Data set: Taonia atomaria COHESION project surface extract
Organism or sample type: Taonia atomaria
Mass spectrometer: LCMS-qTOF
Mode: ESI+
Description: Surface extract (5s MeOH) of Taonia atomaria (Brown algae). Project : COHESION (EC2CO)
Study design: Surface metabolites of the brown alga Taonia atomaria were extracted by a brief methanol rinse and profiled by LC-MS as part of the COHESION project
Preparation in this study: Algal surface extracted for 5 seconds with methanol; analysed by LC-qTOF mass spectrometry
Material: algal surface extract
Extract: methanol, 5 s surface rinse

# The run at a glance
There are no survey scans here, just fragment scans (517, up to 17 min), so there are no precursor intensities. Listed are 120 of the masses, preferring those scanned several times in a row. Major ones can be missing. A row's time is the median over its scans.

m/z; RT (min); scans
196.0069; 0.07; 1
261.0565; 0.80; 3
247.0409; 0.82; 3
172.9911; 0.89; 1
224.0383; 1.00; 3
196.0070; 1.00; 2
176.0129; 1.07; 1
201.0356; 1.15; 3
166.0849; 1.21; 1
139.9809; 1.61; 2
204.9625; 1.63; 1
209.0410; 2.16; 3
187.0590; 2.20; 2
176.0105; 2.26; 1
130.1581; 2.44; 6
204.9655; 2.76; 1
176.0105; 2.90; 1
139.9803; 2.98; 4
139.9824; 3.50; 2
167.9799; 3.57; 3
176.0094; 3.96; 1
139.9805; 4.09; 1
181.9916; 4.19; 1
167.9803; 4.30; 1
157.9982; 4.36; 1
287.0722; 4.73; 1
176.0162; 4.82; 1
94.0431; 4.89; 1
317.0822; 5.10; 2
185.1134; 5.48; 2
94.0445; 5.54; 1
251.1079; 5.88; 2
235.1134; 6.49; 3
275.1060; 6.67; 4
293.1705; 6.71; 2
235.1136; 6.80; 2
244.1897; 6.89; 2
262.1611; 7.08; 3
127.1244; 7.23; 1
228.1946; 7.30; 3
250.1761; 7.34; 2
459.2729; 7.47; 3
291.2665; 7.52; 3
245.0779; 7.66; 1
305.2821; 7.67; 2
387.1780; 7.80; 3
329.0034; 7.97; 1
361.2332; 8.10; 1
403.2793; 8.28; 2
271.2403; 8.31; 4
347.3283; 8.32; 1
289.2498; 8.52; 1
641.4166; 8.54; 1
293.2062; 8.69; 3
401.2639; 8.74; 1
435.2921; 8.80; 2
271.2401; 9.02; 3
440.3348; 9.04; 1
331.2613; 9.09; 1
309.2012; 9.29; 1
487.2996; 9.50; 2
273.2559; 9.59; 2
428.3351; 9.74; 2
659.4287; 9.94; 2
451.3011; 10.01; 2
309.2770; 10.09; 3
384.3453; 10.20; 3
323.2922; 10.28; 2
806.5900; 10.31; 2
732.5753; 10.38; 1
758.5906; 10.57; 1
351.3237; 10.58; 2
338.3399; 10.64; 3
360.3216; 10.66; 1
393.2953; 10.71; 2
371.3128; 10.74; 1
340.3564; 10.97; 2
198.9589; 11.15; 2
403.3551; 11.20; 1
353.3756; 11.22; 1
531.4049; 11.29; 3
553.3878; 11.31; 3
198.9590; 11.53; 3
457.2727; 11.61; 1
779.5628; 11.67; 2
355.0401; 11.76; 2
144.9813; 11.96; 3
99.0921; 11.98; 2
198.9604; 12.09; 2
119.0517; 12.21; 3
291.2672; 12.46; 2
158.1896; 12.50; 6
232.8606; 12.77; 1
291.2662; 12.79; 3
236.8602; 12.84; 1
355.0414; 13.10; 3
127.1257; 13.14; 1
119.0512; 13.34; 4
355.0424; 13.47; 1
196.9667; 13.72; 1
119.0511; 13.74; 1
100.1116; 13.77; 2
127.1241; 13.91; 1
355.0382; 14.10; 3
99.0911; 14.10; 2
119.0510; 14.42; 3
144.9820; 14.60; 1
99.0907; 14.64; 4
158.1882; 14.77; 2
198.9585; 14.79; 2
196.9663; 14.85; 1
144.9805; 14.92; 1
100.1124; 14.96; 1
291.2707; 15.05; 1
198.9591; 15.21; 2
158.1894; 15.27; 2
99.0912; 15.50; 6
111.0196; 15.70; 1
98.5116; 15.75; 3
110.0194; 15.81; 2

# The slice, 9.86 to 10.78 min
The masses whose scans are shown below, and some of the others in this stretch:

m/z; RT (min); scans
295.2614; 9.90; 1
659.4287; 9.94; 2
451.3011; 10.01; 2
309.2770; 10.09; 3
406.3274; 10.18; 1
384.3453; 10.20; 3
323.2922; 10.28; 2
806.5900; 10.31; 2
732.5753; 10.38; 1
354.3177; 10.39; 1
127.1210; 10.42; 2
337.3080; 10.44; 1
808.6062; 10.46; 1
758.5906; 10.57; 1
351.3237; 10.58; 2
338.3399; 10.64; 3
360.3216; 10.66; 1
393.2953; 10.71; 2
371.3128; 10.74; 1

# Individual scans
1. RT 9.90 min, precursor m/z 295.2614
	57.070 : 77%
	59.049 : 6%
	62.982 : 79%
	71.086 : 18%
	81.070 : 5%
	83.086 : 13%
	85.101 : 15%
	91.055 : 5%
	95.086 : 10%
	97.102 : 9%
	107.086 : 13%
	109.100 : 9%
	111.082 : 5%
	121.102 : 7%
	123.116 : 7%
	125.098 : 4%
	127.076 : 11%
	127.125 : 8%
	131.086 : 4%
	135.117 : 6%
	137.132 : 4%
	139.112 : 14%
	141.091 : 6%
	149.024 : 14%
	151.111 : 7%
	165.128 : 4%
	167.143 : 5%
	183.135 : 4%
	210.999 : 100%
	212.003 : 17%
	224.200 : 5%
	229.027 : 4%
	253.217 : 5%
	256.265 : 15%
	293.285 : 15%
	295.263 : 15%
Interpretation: By mass alone: 135.117 C10H15+, 127.076 C7H11O2+, 123.116 C9H15+, 109.100 C8H13+, 95.086 C7H11+, 85.101 C6H13+, 83.086 C6H11+, 81.070 C6H9+, 71.086 C5H11+, 59.049 C3H7O+, 57.070 C4H9+. No formula scored well. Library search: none.

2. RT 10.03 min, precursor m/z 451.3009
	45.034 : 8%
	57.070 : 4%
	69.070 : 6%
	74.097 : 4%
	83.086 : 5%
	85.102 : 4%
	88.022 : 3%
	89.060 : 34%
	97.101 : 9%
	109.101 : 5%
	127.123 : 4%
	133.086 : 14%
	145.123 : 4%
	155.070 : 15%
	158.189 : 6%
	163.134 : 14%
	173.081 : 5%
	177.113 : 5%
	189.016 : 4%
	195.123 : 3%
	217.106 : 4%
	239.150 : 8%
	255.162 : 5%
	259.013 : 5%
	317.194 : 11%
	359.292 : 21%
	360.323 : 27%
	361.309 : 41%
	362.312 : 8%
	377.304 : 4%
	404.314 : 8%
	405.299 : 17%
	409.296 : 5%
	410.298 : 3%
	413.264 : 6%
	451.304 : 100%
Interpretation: Ion C24H44NaO6+, likely [M+Na]+ of C24H44O6; structure open. A better scan would help confirm this. Estimated probability 0.86.
Fragment ions:
45.034 C2H5O+
57.070 C4H9+
69.070 C5H9+
83.086 C6H11+
97.101 C7H13+
109.101 C8H13+
155.070 C8H11O3+
163.134 C8H19O3+
173.081 C8H13O4+
195.123 C8H19O5+
217.106 C8H18NaO5+
239.150 C10H23O6+
317.194 C14H30NaO6+
405.299 C23H42NaO4+ (loss of CH2O2)
409.296 C24H41O5+
451.304 C24H44NaO6+ (precursor)

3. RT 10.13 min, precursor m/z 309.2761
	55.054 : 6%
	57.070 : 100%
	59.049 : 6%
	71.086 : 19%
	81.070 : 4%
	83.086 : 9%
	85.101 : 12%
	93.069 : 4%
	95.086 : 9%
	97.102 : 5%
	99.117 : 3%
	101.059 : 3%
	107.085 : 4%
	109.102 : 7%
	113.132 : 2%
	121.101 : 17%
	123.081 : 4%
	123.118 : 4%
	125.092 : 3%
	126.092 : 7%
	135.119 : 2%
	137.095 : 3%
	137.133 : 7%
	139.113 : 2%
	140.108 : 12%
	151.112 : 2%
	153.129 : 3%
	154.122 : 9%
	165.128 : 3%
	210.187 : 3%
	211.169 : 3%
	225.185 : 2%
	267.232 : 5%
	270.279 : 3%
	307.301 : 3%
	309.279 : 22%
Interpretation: Ion C20H37O2+, likely [M+H]+ of C20H36O2; structure open. Estimated probability 0.79.
Fragment ions:
55.054 C4H7+
57.070 C4H9+
59.049 C3H7O+
71.086 C5H11+
81.070 C6H9+
83.086 C6H11+
85.101 C6H13+
93.069 C7H9+
95.086 C7H11+
107.085 C8H11+
109.102 C8H13+
121.101 C9H13+
123.081 C8H11O+
137.133 C10H17+
267.232 C17H31O2+ (loss of C3H6)
309.279 C20H37O2+ (precursor)

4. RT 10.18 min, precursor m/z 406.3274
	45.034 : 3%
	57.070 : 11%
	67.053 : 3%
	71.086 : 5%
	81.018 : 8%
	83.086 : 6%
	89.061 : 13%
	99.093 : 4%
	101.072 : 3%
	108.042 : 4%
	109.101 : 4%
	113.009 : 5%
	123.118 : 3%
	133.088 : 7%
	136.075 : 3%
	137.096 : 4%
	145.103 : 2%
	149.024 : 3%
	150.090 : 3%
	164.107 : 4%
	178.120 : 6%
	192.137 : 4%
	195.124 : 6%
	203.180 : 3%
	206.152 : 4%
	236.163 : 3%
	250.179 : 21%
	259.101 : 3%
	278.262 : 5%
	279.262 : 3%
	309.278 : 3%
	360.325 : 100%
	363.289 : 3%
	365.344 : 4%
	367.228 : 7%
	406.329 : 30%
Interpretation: Ion C23H45NNaO3+, likely [M+Na]+ of C23H45NO3; structure open. Another ion of the same compound would help confirm this. Estimated probability 0.90.
Fragment ions:
57.070 C4H9+
71.086 C5H11+
83.086 C6H11+
108.042 C4H7NNaO+
164.107 C10H14NO+
178.120 C9H17NNaO+
250.179 C13H25NNaO2+
360.325 C22H43NNaO+ (loss of CH2O2)
406.329 C23H45NNaO3+ (precursor)

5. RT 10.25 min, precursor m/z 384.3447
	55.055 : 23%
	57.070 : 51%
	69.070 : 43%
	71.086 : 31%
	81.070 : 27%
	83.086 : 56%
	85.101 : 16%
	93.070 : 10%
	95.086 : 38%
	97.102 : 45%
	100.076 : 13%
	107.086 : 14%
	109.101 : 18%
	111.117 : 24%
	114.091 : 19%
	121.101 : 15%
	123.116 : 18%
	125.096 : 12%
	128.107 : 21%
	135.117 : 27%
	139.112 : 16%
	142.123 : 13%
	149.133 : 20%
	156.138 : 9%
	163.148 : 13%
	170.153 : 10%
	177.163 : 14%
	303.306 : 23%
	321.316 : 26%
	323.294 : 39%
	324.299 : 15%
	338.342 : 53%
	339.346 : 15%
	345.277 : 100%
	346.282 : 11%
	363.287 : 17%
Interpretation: Elutes with scan 4, and the two masses fit one molecule, C23H45NO3, as [M+Na]+ there and [M+H]+ here. So this ion is probably C23H46NO3+.
Fragment ions:
55.055 C4H7+
57.070 C4H9+
69.070 C5H9+
71.086 C5H11+
81.070 C6H9+
83.086 C6H11+
85.101 C6H13+
93.070 C7H9+
95.086 C7H11+
97.102 C7H13+
100.076 C5H10NO+
107.086 C8H11+
109.101 C8H13+
111.117 C8H15+
114.091 C6H12NO+
121.101 C9H13+
123.116 C9H15+
125.096 C8H13O+
128.107 C7H14NO+
135.117 C10H15+
139.112 C9H15O+
142.123 C8H16NO+
149.133 C11H17+
156.138 C9H18NO+
163.148 C12H19+
177.163 C13H21+
303.306 C22H39+
321.316 C22H41O+ (loss of CH5NO2)
323.294 C21H39O2+ (loss of C2H7NO)
338.342 C22H44NO+ (loss of CH2O2)
Ranked candidates for C23H45NO3 [M+H]+:
23-amino-23-oxotricosanoic acid, NC(=O)CCCCCCCCCCCCCCCCCCCCCC(=O)O 14%
other 86%

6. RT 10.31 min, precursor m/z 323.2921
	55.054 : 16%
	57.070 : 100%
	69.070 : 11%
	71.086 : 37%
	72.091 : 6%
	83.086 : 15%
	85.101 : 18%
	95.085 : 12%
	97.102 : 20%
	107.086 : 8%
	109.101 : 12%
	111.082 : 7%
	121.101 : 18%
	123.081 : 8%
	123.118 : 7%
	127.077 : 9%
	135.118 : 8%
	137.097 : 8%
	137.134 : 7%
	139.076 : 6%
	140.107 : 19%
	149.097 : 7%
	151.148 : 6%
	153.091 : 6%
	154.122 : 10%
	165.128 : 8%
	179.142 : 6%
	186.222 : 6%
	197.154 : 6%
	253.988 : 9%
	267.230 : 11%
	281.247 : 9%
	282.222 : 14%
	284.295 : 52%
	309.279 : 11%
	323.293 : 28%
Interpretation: Tentative composition C21H39O2+. May be an in-source fragment. Estimated probability 0.72.
Fragment ions:
55.054 C4H7+
57.070 C4H9+
69.070 C5H9+
71.086 C5H11+
83.086 C6H11+
85.101 C6H13+
95.085 C7H11+
97.102 C7H13+
107.086 C8H11+
109.101 C8H13+
121.101 C9H13+
123.081 C8H11O+
135.118 C10H15+
137.097 C9H13O+
139.076 C8H11O2+
149.097 C10H13O+
151.148 C11H19+
153.091 C9H13O2+
165.128 C11H17O+
179.142 C12H19O+
197.154 C12H21O2+
281.247 C18H33O2+ (loss of C3H6)
309.279 C20H37O2+ (loss of CH2)
323.293 C21H39O2+ (precursor)

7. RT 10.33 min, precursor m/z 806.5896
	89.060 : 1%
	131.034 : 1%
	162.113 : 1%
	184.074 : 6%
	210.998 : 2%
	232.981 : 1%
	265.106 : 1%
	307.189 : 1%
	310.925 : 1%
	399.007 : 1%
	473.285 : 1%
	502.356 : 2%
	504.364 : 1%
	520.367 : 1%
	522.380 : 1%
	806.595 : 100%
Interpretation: By mass alone: 162.113 C7H16NO3+, 89.060 C4H9O2+. No formula scored well. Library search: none.

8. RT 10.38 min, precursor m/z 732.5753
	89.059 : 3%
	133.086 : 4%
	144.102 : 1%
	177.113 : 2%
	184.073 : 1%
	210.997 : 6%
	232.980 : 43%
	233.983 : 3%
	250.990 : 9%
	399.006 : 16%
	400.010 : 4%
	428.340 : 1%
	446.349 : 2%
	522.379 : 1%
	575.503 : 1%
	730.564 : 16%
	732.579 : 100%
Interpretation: By mass alone: 133.086 C6H13O3+, 89.059 C4H9O2+. No formula scored well. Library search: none.

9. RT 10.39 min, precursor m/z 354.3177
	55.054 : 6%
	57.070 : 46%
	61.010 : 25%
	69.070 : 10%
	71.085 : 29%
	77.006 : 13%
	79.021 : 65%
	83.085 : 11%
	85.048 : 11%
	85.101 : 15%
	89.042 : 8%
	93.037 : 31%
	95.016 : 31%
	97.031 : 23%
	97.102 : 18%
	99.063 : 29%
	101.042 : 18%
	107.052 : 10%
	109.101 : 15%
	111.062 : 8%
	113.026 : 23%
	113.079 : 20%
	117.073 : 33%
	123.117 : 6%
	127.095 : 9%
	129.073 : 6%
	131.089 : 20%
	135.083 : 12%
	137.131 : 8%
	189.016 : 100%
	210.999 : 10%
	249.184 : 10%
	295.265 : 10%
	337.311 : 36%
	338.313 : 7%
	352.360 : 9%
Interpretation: By mass alone: 123.117 C9H15+, 109.101 C8H13+, 97.102 C7H13+, 85.101 C6H13+, 83.085 C6H11+, 71.085 C5H11+, 69.070 C5H9+, 57.070 C4H9+, 55.054 C4H7+. No formula scored well. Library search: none.

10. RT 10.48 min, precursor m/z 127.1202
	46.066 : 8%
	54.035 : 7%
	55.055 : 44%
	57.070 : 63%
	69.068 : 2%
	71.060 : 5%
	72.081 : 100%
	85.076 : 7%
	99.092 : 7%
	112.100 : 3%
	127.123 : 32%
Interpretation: By mass alone: 46.066 C2H8N+. No formula scored well. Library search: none.

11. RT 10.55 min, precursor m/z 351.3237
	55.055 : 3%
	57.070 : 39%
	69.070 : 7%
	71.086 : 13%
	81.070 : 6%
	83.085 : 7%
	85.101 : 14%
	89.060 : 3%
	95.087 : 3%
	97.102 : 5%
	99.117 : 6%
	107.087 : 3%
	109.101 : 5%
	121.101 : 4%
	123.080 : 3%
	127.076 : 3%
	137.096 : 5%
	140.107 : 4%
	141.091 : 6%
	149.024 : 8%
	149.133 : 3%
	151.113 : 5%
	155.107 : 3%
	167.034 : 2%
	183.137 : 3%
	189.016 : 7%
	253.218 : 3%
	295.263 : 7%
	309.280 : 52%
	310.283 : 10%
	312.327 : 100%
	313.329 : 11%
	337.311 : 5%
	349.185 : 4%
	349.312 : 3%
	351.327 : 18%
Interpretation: Losses from the precursor: C3H6 to 309.280. By mass alone: 141.091 C8H13O2+, 109.101 C8H13+, 99.117 C7H15+, 97.102 C7H13+, 85.101 C6H13+, 83.085 C6H11+, 81.070 C6H9+, 71.086 C5H11+, 69.070 C5H9+, 57.070 C4H9+. No formula scored well. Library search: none.

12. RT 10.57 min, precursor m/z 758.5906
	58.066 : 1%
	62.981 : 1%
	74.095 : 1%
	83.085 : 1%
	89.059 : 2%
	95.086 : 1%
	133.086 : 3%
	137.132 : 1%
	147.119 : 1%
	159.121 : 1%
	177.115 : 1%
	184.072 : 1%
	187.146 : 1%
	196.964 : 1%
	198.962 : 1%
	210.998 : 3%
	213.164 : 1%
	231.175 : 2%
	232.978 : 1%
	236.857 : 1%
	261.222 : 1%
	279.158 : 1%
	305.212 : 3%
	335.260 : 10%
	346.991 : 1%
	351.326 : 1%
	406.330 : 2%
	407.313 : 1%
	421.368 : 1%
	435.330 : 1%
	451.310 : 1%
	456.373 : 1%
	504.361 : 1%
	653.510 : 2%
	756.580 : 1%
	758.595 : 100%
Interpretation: By mass alone: 137.132 C10H17+, 95.086 C7H11+, 89.059 C4H9O2+, 83.085 C6H11+. No formula scored well. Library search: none.

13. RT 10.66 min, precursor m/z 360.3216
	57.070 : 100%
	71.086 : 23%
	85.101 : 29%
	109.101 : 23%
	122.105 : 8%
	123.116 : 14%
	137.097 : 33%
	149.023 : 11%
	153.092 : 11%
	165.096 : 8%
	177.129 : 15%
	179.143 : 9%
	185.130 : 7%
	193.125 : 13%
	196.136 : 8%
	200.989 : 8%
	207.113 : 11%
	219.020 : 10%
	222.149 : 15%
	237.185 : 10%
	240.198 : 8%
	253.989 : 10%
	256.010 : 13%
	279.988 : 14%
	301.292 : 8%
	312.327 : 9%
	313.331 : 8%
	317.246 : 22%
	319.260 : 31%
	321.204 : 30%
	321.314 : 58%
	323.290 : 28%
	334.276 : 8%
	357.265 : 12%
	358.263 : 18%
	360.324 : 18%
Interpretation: Probably FA 22:1 amide, C22H43NO, as [M+Na]+. Another ion of the same compound would help confirm this. Estimated probability 0.85.
Fragment ions:
57.070 C4H9+
71.086 C5H11+
85.101 C6H13+
109.101 C8H13+
123.116 C9H15+
137.097 C9H13O+
179.143 C12H19O+
312.327 C20H42NO+ (loss of C2HNa)
360.324 C22H43NNaO+ (precursor)

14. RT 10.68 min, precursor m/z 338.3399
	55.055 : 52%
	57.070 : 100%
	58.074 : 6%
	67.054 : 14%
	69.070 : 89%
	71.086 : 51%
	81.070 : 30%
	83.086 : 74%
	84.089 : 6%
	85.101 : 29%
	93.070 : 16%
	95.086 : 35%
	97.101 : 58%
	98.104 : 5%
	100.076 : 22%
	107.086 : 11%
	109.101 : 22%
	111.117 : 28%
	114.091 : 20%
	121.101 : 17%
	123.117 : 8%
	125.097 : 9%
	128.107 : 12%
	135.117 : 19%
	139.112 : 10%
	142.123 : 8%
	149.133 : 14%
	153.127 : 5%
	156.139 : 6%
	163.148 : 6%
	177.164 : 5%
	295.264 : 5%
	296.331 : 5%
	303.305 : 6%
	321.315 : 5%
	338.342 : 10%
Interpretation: Elutes with scan 13, and the two masses fit one molecule, C22H43NO, as [M+Na]+ there and [M+H]+ here. Probably FA 22:1 amide, C22H43NO, as [M+H]+. A better scan would help confirm this. Estimated probability 0.86.
Fragment ions:
55.055 C4H7+
57.070 C4H9+
67.054 C5H7+
69.070 C5H9+
71.086 C5H11+
81.070 C6H9+
83.086 C6H11+
85.101 C6H13+
93.070 C7H9+
95.086 C7H11+
97.101 C7H13+
100.076 C5H10NO+
107.086 C8H11+
109.101 C8H13+
111.117 C8H15+
114.091 C6H12NO+
121.101 C9H13+
123.117 C9H15+
125.097 C8H13O+
128.107 C7H14NO+
135.117 C10H15+
139.112 C9H15O+
142.123 C8H16NO+
149.133 C11H17+
153.127 C10H17O+
156.139 C9H18NO+
163.148 C12H19+
177.164 C13H21+
296.331 C20H42N+ (loss of C2H2O)
303.305 C22H39+ (loss of H2O + NH3)
321.315 C22H41O+ (loss of NH3)
338.342 C22H44NO+ (precursor)

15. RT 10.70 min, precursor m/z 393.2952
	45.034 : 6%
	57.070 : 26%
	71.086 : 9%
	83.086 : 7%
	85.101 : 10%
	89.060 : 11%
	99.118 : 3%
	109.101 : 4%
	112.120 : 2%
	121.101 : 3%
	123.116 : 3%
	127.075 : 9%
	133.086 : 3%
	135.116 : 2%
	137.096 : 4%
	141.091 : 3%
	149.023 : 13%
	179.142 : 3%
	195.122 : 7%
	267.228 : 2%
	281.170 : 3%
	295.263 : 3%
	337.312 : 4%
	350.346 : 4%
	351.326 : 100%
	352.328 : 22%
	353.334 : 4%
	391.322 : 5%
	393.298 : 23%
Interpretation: Tentative composition C22H42NaO4+. Much of the strong signal is not assigned to this ion.

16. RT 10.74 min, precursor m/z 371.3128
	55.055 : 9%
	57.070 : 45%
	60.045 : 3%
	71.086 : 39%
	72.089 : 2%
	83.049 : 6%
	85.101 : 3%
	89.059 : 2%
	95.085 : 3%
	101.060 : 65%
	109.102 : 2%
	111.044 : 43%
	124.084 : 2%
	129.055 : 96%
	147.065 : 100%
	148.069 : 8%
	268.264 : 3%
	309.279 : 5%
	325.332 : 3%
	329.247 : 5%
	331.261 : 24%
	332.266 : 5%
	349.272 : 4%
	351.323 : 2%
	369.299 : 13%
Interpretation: C22H42O4, [M+H]+: Di(2-ethylhexyl) adipate or an isomer (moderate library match). C(CCC(=O)OCC(CC)CCCC)CC(=O)OCC(CC)CCCC. (Fatty Acyls).
Fragment ions:
55.055 C4H7+
57.070 C4H9+
71.086 C5H11+
83.049 C5H7O+
101.060 C5H9O2+
111.044 C6H7O2+
129.055 C6H9O3+
147.065 C6H11O4+

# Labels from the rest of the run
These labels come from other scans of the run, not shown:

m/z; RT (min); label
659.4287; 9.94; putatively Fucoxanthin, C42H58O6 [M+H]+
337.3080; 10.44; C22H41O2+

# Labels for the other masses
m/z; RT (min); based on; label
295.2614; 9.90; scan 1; not assigned
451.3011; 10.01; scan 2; probably C24H44O6 [M+Na]+
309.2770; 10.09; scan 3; probably C20H36O2 [M+H]+
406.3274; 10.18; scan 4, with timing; probably [M+Na]+ of the molecule that gives 384.3453 (C23H45NO3)
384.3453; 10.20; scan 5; probably C23H45NO3 [M+H]+
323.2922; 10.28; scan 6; tentatively C21H39O2+
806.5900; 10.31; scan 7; not assigned
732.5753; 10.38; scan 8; not assigned
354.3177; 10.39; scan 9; not assigned
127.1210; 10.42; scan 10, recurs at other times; not assigned (perhaps background, or a peak's tail)
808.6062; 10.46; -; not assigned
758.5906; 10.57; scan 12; not assigned
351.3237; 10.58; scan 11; not assigned
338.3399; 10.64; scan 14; likely FA 22:1 amide, C22H43NO [M+H]+, usually a lab contaminant
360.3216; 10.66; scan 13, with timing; probably [M+Na]+ of the molecule that gives 338.3399 (likely FA 22:1 amide), usually a lab contaminant
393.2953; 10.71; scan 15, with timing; probably [M+Na]+ of the molecule that gives 371.3128 (tentatively Di(2-ethylhexyl) adipate or an isomer), usually a lab contaminant
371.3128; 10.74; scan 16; tentatively Di(2-ethylhexyl) adipate or an isomer, C22H42O4 [M+H]+, usually a lab contaminant

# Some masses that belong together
- At 10.20 min, 2 masses probably come from one molecule, C23H45NO3: 384.3453 [M+H]+ and 406.3274 [M+Na]+.
- At 10.64 min, 2 masses probably come from one molecule, likely FA 22:1 amide (C22H43NO), usually a lab contaminant: 338.3399 [M+H]+ and 360.3216 [M+Na]+.
- At 10.74 min, 2 masses probably come from one molecule, tentatively Di(2-ethylhexyl) adipate or an isomer (C22H42O4), usually a lab contaminant: 371.3128 [M+H]+ and 393.2953 [M+Na]+.